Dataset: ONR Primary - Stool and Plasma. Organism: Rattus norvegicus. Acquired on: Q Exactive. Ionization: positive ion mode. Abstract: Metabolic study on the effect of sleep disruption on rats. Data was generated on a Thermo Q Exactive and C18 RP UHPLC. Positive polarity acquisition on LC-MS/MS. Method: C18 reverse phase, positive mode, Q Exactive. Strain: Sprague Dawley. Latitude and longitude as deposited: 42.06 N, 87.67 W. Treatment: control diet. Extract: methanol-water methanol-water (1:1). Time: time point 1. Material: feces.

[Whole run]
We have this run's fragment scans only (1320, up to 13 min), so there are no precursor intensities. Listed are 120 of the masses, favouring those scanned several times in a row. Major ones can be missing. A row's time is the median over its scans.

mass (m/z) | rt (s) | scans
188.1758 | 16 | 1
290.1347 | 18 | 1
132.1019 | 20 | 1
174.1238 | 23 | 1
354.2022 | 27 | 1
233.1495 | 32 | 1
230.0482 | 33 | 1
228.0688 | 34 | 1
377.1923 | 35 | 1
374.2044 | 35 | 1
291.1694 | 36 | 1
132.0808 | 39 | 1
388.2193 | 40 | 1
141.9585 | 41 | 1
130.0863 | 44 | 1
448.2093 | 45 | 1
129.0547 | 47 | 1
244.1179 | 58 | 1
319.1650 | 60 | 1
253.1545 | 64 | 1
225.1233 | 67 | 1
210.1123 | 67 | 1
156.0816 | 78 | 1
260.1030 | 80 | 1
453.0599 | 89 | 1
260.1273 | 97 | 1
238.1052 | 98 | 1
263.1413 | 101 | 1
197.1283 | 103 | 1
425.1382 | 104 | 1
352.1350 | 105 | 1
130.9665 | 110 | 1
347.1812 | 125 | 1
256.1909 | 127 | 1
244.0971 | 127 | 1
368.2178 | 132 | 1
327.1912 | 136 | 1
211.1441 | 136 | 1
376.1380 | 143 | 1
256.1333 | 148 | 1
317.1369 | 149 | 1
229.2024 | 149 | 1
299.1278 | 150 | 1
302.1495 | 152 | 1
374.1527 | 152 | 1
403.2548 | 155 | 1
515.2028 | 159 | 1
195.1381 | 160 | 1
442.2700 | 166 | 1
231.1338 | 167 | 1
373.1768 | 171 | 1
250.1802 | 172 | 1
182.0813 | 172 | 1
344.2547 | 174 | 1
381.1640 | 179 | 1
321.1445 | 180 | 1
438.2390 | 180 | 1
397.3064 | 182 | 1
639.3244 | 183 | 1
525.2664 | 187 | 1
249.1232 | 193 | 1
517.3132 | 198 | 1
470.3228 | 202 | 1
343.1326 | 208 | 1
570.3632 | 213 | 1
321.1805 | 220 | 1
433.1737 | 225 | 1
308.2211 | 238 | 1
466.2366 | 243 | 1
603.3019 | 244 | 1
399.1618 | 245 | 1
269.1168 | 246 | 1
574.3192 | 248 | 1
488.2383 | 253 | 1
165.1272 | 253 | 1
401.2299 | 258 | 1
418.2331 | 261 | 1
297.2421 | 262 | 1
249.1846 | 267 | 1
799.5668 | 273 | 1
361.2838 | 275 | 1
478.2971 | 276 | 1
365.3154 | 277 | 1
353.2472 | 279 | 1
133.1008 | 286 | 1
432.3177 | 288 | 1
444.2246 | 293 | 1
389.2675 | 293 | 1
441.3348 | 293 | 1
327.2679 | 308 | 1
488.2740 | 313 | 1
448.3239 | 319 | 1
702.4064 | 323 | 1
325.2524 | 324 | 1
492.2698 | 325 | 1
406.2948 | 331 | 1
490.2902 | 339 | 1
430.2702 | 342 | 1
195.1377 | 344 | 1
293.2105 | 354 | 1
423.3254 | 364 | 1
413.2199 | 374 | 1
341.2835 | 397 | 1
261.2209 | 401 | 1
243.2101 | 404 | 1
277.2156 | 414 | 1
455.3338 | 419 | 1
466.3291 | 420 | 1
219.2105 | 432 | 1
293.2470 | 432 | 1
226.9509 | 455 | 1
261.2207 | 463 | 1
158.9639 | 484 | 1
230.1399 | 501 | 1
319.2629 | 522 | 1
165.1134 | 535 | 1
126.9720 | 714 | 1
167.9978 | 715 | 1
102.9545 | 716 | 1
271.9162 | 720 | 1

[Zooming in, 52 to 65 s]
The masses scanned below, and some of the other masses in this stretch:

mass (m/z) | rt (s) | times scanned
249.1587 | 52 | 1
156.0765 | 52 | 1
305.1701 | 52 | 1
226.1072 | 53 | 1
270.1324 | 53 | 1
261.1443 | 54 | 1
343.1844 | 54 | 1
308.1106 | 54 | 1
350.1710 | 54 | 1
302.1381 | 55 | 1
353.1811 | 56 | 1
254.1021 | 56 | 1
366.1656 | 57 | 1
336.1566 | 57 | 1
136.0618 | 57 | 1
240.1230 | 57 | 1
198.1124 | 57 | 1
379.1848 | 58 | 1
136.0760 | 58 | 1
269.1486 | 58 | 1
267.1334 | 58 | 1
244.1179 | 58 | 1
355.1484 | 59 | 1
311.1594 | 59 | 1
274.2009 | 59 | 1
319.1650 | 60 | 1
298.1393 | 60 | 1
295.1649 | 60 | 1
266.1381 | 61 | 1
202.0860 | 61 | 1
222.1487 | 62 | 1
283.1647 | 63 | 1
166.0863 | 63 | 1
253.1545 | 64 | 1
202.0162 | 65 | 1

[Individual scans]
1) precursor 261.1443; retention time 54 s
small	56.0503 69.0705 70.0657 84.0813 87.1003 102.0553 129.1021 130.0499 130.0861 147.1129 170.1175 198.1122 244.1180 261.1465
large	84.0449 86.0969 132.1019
[M+H]+, C11H20N2O5, CC(C)CC(N=C(O)CCC(N)C(=O)O)C(=O)O, gamma-Glutamylleucine [level 2] A positional isomer or stereoisomer could give the same spectrum.
Peak formulas, by exact mass: 56.0503: C3H6N+; 84.0449: C4H6NO+ (loss of C7H15NO4); 86.0969: C5H12N+ (loss of C6H9NO5); 102.0553: C4H8NO2+ (loss of C7H13NO3); 130.0499: C5H8NO3+ (loss of C6H13NO2); 132.1019: C6H14NO2+ (loss of C5H7NO3); 170.1175: C9H16NO2+ (loss of C2H5NO3); 198.1122: C10H16NO3+ (loss of CH5NO2); 244.1180: C11H18NO5+ (loss of NH3); 261.1465: C11H21N2O5+ (precursor)

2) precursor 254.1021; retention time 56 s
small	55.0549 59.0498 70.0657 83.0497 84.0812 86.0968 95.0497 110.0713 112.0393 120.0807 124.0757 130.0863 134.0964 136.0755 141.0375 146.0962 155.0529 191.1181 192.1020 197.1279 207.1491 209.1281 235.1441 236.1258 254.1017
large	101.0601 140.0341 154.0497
Ion formula C12H16NO5+; adduct and structure open.
Peak formulas, by exact mass: 55.0549: C4H7+ (loss of C8H9NO5); 70.0657: C4H8N+ (loss of C8H8O5); 83.0497: C5H7O+ (loss of C7H9NO4); 84.0812: C5H10N+ (loss of C7H6O5); 101.0601: C5H9O2+ (loss of C7H7NO3); 112.0393: C5H6NO2+ (loss of C7H10O3); 120.0807: C8H10N+ (loss of C4H6O5); 130.0863: C6H12NO2+ (loss of C6H4O3); 134.0964: C9H12N+ (loss of C3H4O5); 136.0755: C8H10NO+ (loss of C4H6O4); 140.0341: C6H6NO3+ (loss of C6H10O2); 146.0962: C10H12N+ (loss of C2H4O5); 154.0497: C7H8NO3+ (loss of C5H8O2); 192.1020: C11H14NO2+ (loss of CH2O3); 254.1017: C12H16NO5+ (precursor)

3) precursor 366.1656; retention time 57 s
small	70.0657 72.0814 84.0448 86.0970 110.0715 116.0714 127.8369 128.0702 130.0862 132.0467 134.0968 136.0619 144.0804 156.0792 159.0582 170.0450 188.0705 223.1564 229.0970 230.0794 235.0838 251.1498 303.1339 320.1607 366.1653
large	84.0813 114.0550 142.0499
Tentative composition C17H24N3O6+. This scan alone may not settle the call.
Peak formulas, by exact mass: 70.0657: C4H8N+; 84.0448: C4H6NO+; 84.0813: C5H10N+; 86.0970: C5H12N+; 110.0715: C5H8N3+; 114.0550: C5H8NO2+; 130.0862: C6H12NO2+; 134.0968: C9H12N+; 142.0499: C6H8NO3+; 170.0450: C7H8NO4+ (loss of C10H16N2O2); 188.0705: C11H10NO2+ (loss of C6H14N2O4); 229.0970: C13H13N2O2+ (loss of C4H11NO4); 303.1339: C16H19N2O4+ (loss of CH5NO2); 320.1607: C16H22N3O4+ (loss of CH2O2); 366.1653: C17H24N3O6+ (precursor)

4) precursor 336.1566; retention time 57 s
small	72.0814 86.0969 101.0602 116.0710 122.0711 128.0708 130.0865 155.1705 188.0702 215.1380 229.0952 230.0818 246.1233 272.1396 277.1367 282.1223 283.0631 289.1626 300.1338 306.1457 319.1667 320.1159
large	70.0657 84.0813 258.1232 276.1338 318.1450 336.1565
Small ions: 130.0865 C6H12NO2+, 128.0708 C6H10NO2+, 122.0711 C6H8N3+, 116.0710 C5H10NO2+, 101.0602 C5H9O2+, 86.0969 C5H12N+, 84.0813 C5H10N+, 72.0814 C4H10N+, 70.0657 C4H8N+. Often a marker: 84.0813 (lysine or pipecolate immonium), 70.0657 (proline immonium); isomers are possible.

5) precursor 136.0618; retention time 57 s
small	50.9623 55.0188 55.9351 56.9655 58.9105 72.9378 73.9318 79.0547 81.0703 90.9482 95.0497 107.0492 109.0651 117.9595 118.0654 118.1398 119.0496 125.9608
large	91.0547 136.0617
Ion formula C5H6N5+; adduct and structure open. This scan alone may not settle the call.

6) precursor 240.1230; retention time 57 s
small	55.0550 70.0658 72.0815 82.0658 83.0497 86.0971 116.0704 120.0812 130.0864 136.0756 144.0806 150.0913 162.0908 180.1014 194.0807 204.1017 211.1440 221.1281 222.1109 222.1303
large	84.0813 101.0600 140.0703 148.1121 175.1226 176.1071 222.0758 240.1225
Ion C12H18NO4+, likely [M+H]+ of C12H17NO4; structure open.
Peak formulas, by exact mass: 55.0550: C4H7+ (loss of C8H11NO4); 70.0658: C4H8N+ (loss of C8H10O4); 72.0815: C4H10N+ (loss of C8H8O4); 82.0658: C5H8N+ (loss of C7H10O4); 83.0497: C5H7O+ (loss of C7H11NO3); 84.0813: C5H10N+ (loss of C7H8O4); 86.0971: C5H12N+ (loss of C7H6O4); 101.0600: C5H9O2+ (loss of C7H9NO2); 116.0704: C5H10NO2+ (loss of C7H8O2); 120.0812: C8H10N+ (loss of C4H8O4); 130.0864: C6H12NO2+ (loss of C6H6O2); 136.0756: C8H10NO+ (loss of C4H8O3); 140.0703: C7H10NO2+ (loss of C5H8O2); 144.0806: C10H10N+; 148.1121: C10H14N+ (loss of C2H4O4); 150.0913: C9H12NO+ (loss of C3H6O3); 162.0908: C10H12NO+ (loss of C2H6O3); 176.1071: C11H14NO+ (loss of CH2O2 + H2O); 180.1014: C10H14NO2+ (loss of C2H4O2); 194.0807: C10H12NO3+ (loss of C2H6O); 204.1017: C12H14NO2+ (loss of 2 H2O); 240.1225: C12H18NO4+ (precursor)

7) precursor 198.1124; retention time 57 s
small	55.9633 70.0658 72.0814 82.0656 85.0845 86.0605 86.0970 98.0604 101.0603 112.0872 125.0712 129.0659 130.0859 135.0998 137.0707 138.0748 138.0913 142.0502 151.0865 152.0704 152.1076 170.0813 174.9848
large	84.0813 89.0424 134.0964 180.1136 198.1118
Tentative composition C10H16NO3+.
Peak formulas, by exact mass: 70.0658: C4H8N+ (loss of C6H8O3); 72.0814: C4H10N+ (loss of C6H6O3); 82.0656: C5H8N+ (loss of C5H8O3); 84.0813: C5H10N+ (loss of C5H6O3); 86.0605: C4H8NO+ (loss of C6H8O2); 86.0970: C5H12N+ (loss of C5H4O3); 98.0604: C5H8NO+ (loss of C5H8O2); 101.0603: C5H9O2+ (loss of C5H7NO); 130.0859: C6H12NO2+ (loss of C4H4O); 134.0964: C9H12N+ (loss of CH2O2 + H2O); 138.0913: C8H12NO+ (loss of C2H4O2); 142.0502: C6H8NO3+ (loss of C4H8); 152.0704: C8H10NO2+ (loss of C2H6O); 152.1076: C9H14NO+ (loss of CH2O2); 170.0813: C8H12NO3+ (loss of C2H4); 198.1118: C10H16NO3+ (precursor)

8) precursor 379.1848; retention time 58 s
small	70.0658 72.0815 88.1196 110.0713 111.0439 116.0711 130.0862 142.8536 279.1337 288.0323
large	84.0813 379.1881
Small ions: 130.0862 C6H12NO2+, 116.0711 C5H10NO2+, 110.0713 C5H8N3+, 84.0813 C5H10N+, 72.0815 C4H10N+, 70.0658 C4H8N+. Often a marker: 110.0713 (histidine immonium), 84.0813 (lysine or pipecolate immonium), 70.0658 (proline immonium); isomers are possible. Ranked ion formulas (unconfirmed): C19H27N2O6+ 0.12.

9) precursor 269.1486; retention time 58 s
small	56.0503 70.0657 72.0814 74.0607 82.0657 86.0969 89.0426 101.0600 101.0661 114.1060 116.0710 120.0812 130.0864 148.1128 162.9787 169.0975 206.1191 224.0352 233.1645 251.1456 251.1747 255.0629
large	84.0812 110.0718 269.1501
Small ions: 169.0975 C8H13N2O2+, 148.1128 C10H14N+, 130.0864 C6H12NO2+, 120.0812 C8H10N+, 116.0710 C5H10NO2+, 101.0600 C5H9O2+, 86.0969 C5H12N+, 84.0812 C5H10N+, 82.0657 C5H8N+, 74.0607 C3H8NO+, 72.0814 C4H10N+, 70.0657 C4H8N+, 56.0503 C3H6N+. Often a marker: 120.0812 (phenylalanine immonium), 86.0969 (leucine or isoleucine immonium), 84.0812 (lysine or pipecolate immonium); isomers are possible.

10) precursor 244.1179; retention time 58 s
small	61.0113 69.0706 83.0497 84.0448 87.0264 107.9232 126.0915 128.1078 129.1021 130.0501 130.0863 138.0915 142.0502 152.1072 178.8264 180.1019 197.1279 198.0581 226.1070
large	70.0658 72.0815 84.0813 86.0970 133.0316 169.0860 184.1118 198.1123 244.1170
Appears at about the same time as scan 1, and together they fit one molecule, C11H20N2O5, as [M+H]+ there and [M+H-NH3]+ here. That would make the ion C11H18NO5+.
Peak formulas, by exact mass: 69.0706: C5H9+ (loss of C6H9NO5); 70.0658: C4H8N+ (loss of C7H10O5); 72.0815: C4H10N+ (loss of C7H8O5); 83.0497: C5H7O+ (loss of C6H11NO4); 84.0448: C4H6NO+ (loss of C7H12O4); 84.0813: C5H10N+ (loss of C6H8O5); 86.0970: C5H12N+ (loss of C6H6O5); 126.0915: C7H12NO+ (loss of C4H6O4); 128.1078: C7H14NO+ (loss of C4H4O4); 130.0501: C5H8NO3+ (loss of C6H10O2); 130.0863: C6H12NO2+ (loss of C5H6O3); 138.0915: C8H12NO+ (loss of C3H6O4); 142.0502: C6H8NO3+ (loss of C5H10O2); 152.1072: C9H14NO+ (loss of C2H4O4); 169.0860: C9H13O3+ (loss of C2H5NO2); 180.1019: C10H14NO2+ (loss of CH2O2 + H2O); 198.1123: C10H16NO3+ (loss of CH2O2); 226.1070: C11H16NO4+ (loss of H2O); 244.1170: C11H18NO5+ (precursor)

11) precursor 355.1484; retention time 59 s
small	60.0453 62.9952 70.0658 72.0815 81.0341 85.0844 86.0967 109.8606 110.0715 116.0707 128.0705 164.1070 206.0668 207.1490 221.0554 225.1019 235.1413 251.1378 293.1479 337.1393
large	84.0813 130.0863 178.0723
Small ions: 130.0863 C6H12NO2+, 116.0707 C5H10NO2+, 110.0715 C5H8N3+, 86.0967 C5H12N+, 84.0813 C5H10N+, 81.0341 C5H5O+, 72.0815 C4H10N+, 70.0658 C4H8N+. Often a marker: 84.0813 (lysine or pipecolate immonium), 70.0658 (proline immonium); isomers are possible. Ranked ion formulas (unconfirmed): C10H24N6O6P+ 0.27.

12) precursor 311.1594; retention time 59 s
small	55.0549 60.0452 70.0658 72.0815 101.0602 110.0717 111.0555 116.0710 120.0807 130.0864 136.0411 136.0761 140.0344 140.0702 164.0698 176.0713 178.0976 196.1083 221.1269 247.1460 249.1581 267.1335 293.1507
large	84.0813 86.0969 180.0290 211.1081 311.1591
Tentative composition C15H23N2O5+.
Peak formulas, by exact mass: 55.0549: C4H7+; 60.0452: C2H6NO+; 70.0658: C4H8N+; 72.0815: C4H10N+; 84.0813: C5H10N+; 86.0969: C5H12N+; 101.0602: C5H9O2+; 111.0555: C5H7N2O+; 116.0710: C5H10NO2+ (loss of C10H13NO3); 120.0807: C8H10N+ (loss of C7H13NO5); 130.0864: C6H12NO2+ (loss of C9H11NO3); 136.0761: C8H10NO+ (loss of C7H13NO4); 140.0344: C6H6NO3+ (loss of C9H17NO2); 140.0702: C7H10NO2+ (loss of C8H13NO3); 176.0713: C10H10NO2+ (loss of C5H13NO3); 180.0290: C8H6NO4+ (loss of C7H17NO); 211.1081: C10H15N2O3+ (loss of C5H8O2); 267.1335: C13H19N2O4+ (loss of C2H4O); 293.1507: C15H21N2O4+ (loss of H2O); 311.1591: C15H23N2O5+ (precursor)

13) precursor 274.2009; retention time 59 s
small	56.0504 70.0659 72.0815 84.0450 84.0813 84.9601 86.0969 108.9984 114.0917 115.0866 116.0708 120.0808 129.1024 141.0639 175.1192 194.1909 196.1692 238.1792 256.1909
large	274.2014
Ion formula C14H28NO4+; adduct and structure open.
Chance of each structure for C14H27NO4 [M+H]+: 2-(nonylamino)pentanedioic acid, CCCCCCCCCNC(CCC(=O)O)C(=O)O 12%; CC1NC(CCCCCC(O)CC(=O)O)CCC1O (in silico) 4%; not listed 84%
Peak formulas, by exact mass: 56.0504: C3H6N+; 70.0659: C4H8N+; 72.0815: C4H10N+; 84.0450: C4H6NO+ (loss of C10H22O3); 84.0813: C5H10N+ (loss of C9H18O4); 86.0969: C5H12N+ (loss of C9H16O4); 114.0917: C6H12NO+ (loss of C8H16O3); 116.0708: C5H10NO2+ (loss of C9H18O2); 120.0808: C8H10N+; 194.1909: C13H24N+ (loss of CH4O4); 196.1692: C12H22NO+ (loss of C2H6O3); 256.1909: C14H26NO3+ (loss of H2O); 274.2014: C14H28NO4+ (precursor)

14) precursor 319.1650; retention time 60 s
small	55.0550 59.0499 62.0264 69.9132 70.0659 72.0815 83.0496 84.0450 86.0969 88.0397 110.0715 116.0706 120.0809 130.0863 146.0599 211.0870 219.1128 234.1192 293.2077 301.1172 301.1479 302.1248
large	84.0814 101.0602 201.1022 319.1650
Tentative composition C17H23N2O4+. The call may need more than this one scan.
Peak formulas, by exact mass: 55.0550: C4H7+; 59.0499: C3H7O+; 70.0659: C4H8N+; 72.0815: C4H10N+; 83.0496: C5H7O+; 84.0450: C4H6NO+; 84.0814: C5H10N+; 86.0969: C5H12N+; 88.0397: C3H6NO2+; 101.0602: C5H9O2+; 116.0706: C5H10NO2+; 120.0809: C8H10N+ (loss of C9H13NO4); 130.0863: C6H12NO2+ (loss of C11H11NO2); 146.0599: C9H8NO+ (loss of C8H15NO3); 201.1022: C12H13N2O+ (loss of C5H10O3); 219.1128: C12H15N2O2+ (loss of C5H8O2); 319.1650: C17H23N2O4+ (precursor)

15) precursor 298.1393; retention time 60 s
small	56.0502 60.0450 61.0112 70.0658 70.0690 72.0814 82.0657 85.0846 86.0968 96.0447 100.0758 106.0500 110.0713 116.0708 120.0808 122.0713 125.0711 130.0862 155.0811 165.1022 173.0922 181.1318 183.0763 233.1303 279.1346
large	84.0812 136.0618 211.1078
Tentative composition C13H20N3O5+. Another ion of the same compound would help confirm this.
Peak formulas, by exact mass: 60.0450: C2H6NO+; 70.0658: C4H8N+; 72.0814: C4H10N+; 84.0812: C5H10N+; 86.0968: C5H12N+; 96.0447: C5H6NO+; 100.0758: C5H10NO+ (loss of C8H10N2O4); 110.0713: C5H8N3+ (loss of C8H12O5); 116.0708: C5H10NO2+ (loss of C8H10N2O3); 120.0808: C8H10N+ (loss of C5H10N2O5); 122.0713: C6H8N3+ (loss of C7H12O5); 125.0711: C6H9N2O+ (loss of C7H11NO4); 130.0862: C6H12NO2+ (loss of C7H8N2O3); 155.0811: C7H11N2O2+ (loss of C6H9NO3); 165.1022: C9H13N2O+ (loss of C4H7NO4); 183.0763: C8H11N2O3+ (loss of C5H9NO2); 211.1078: C10H15N2O3+ (loss of C3H5NO2)

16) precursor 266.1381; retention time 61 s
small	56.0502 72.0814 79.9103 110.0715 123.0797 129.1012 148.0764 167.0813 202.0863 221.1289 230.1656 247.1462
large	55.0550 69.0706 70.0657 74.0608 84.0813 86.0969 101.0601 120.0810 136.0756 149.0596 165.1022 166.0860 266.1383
Tentative composition C14H20NO4+.
Peak formulas, by exact mass: 55.0550: C4H7+; 56.0502: C3H6N+; 69.0706: C5H9+ (loss of C9H11NO4); 70.0657: C4H8N+ (loss of C10H12O4); 72.0814: C4H10N+ (loss of C10H10O4); 74.0608: C3H8NO+ (loss of C11H12O3); 84.0813: C5H10N+ (loss of C9H10O4); 86.0969: C5H12N+ (loss of C9H8O4); 101.0601: C5H9O2+ (loss of C9H11NO2); 120.0810: C8H10N+ (loss of C6H10O4); 123.0797: C8H11O+ (loss of C6H9NO3); 136.0756: C8H10NO+ (loss of C6H10O3); 148.0764: C9H10NO+ (loss of C5H10O3); 149.0596: C9H9O2+ (loss of C5H11NO2); 166.0860: C9H12NO2+ (loss of C5H8O2); 202.0863: C12H12NO2+; 266.1383: C14H20NO4+ (precursor)

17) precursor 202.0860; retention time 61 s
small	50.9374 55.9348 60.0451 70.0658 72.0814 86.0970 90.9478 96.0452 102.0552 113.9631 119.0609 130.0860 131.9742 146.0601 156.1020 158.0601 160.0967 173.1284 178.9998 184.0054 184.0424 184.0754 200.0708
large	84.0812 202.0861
Ion formula C12H12NO2+; adduct and structure open. This scan alone may not settle the call.

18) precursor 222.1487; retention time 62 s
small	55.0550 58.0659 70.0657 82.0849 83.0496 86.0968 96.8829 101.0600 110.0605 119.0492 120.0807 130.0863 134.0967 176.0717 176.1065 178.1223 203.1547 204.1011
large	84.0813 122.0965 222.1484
Tentative composition C13H20NO2+.
Peak formulas, by exact mass: 55.0550: C4H7+ (loss of C9H13NO2); 58.0659: C3H8N+ (loss of C10H12O2); 70.0657: C4H8N+ (loss of C9H12O2); 83.0496: C5H7O+ (loss of C8H13NO); 84.0813: C5H10N+ (loss of C8H10O2); 86.0968: C5H12N+ (loss of C8H8O2); 101.0600: C5H9O2+ (loss of C8H11N); 110.0605: C6H8NO+ (loss of C7H12O); 119.0492: C8H7O+ (loss of C5H13NO); 120.0807: C8H10N+ (loss of C5H10O2); 122.0965: C8H12N+ (loss of C5H8O2); 130.0863: C6H12NO2+ (loss of C7H8); 134.0967: C9H12N+ (loss of C4H8O2); 176.1065: C11H14NO+ (loss of C2H6O); 178.1223: C11H16NO+ (loss of C2H4O); 222.1484: C13H20NO2+ (precursor)

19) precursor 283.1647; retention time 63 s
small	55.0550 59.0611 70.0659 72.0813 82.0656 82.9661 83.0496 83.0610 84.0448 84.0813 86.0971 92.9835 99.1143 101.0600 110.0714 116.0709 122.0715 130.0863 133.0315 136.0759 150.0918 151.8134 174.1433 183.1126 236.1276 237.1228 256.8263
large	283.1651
Tentative composition C14H23N2O4+. Another ion of the same compound would help confirm this.
Peak formulas, by exact mass: 55.0550: C4H7+; 59.0611: C2H7N2+; 70.0659: C4H8N+; 72.0813: C4H10N+; 82.0656: C5H8N+; 83.0496: C5H7O+; 83.0610: C4H7N2+; 84.0448: C4H6NO+ (loss of C10H17NO3); 84.0813: C5H10N+ (loss of C9H13NO4); 86.0971: C5H12N+ (loss of C9H11NO4); 101.0600: C5H9O2+ (loss of C9H14N2O2); 116.0709: C5H10NO2+ (loss of C9H13NO2); 130.0863: C6H12NO2+ (loss of C8H11NO2); 136.0759: C8H10NO+ (loss of C6H13NO3); 150.0918: C9H12NO+ (loss of C5H11NO3); 183.1126: C9H15N2O2+ (loss of C5H8O2); 236.1276: C13H18NO3+ (loss of CH5NO); 237.1228: C12H17N2O3+ (loss of C2H6O); 283.1651: C14H23N2O4+ (precursor)

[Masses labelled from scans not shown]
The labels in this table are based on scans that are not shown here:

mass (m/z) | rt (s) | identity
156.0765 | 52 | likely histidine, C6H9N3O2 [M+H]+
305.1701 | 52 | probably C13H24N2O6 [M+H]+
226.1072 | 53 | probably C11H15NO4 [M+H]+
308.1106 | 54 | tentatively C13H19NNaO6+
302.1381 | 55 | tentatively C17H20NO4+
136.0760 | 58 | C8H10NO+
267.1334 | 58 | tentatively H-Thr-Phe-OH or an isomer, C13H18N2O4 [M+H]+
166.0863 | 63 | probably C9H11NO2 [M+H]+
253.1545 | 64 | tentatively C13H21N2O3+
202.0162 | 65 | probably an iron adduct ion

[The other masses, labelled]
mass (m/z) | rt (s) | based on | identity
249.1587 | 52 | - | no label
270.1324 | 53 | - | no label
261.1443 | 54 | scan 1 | putatively gamma-Glutamylleucine or an isomer, C11H20N2O5 [M+H]+
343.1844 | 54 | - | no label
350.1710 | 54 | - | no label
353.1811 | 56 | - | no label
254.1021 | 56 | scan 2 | C12H16NO5+
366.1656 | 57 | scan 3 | tentatively C17H24N3O6+
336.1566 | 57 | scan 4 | no label
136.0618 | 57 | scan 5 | probably C5H6N5+
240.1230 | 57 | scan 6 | probably C12H17NO4 [M+H]+
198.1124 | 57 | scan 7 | tentatively C10H16NO3+
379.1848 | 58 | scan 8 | no label
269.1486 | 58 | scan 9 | no label
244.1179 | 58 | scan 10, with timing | probably [M+H-NH3]+ of the molecule that gives 261.1443 (putatively gamma-Glutamylleucine or an isomer)
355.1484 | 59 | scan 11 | no label
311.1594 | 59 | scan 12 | tentatively C15H23N2O5+
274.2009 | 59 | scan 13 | C14H28NO4+
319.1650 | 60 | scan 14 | tentatively C17H23N2O4+
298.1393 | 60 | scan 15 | tentatively C13H20N3O5+
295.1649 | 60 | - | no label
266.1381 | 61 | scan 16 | tentatively C14H20NO4+
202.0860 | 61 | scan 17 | probably C12H12NO2+
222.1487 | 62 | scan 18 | tentatively C13H20NO2+
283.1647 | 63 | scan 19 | tentatively C14H23N2O4+

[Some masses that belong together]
- At 54 s, 2 masses probably come from one molecule, putatively gamma-Glutamylleucine or an isomer (C11H20N2O5): 261.1443 [M+H]+ and 244.1179 [M+H-NH3]+.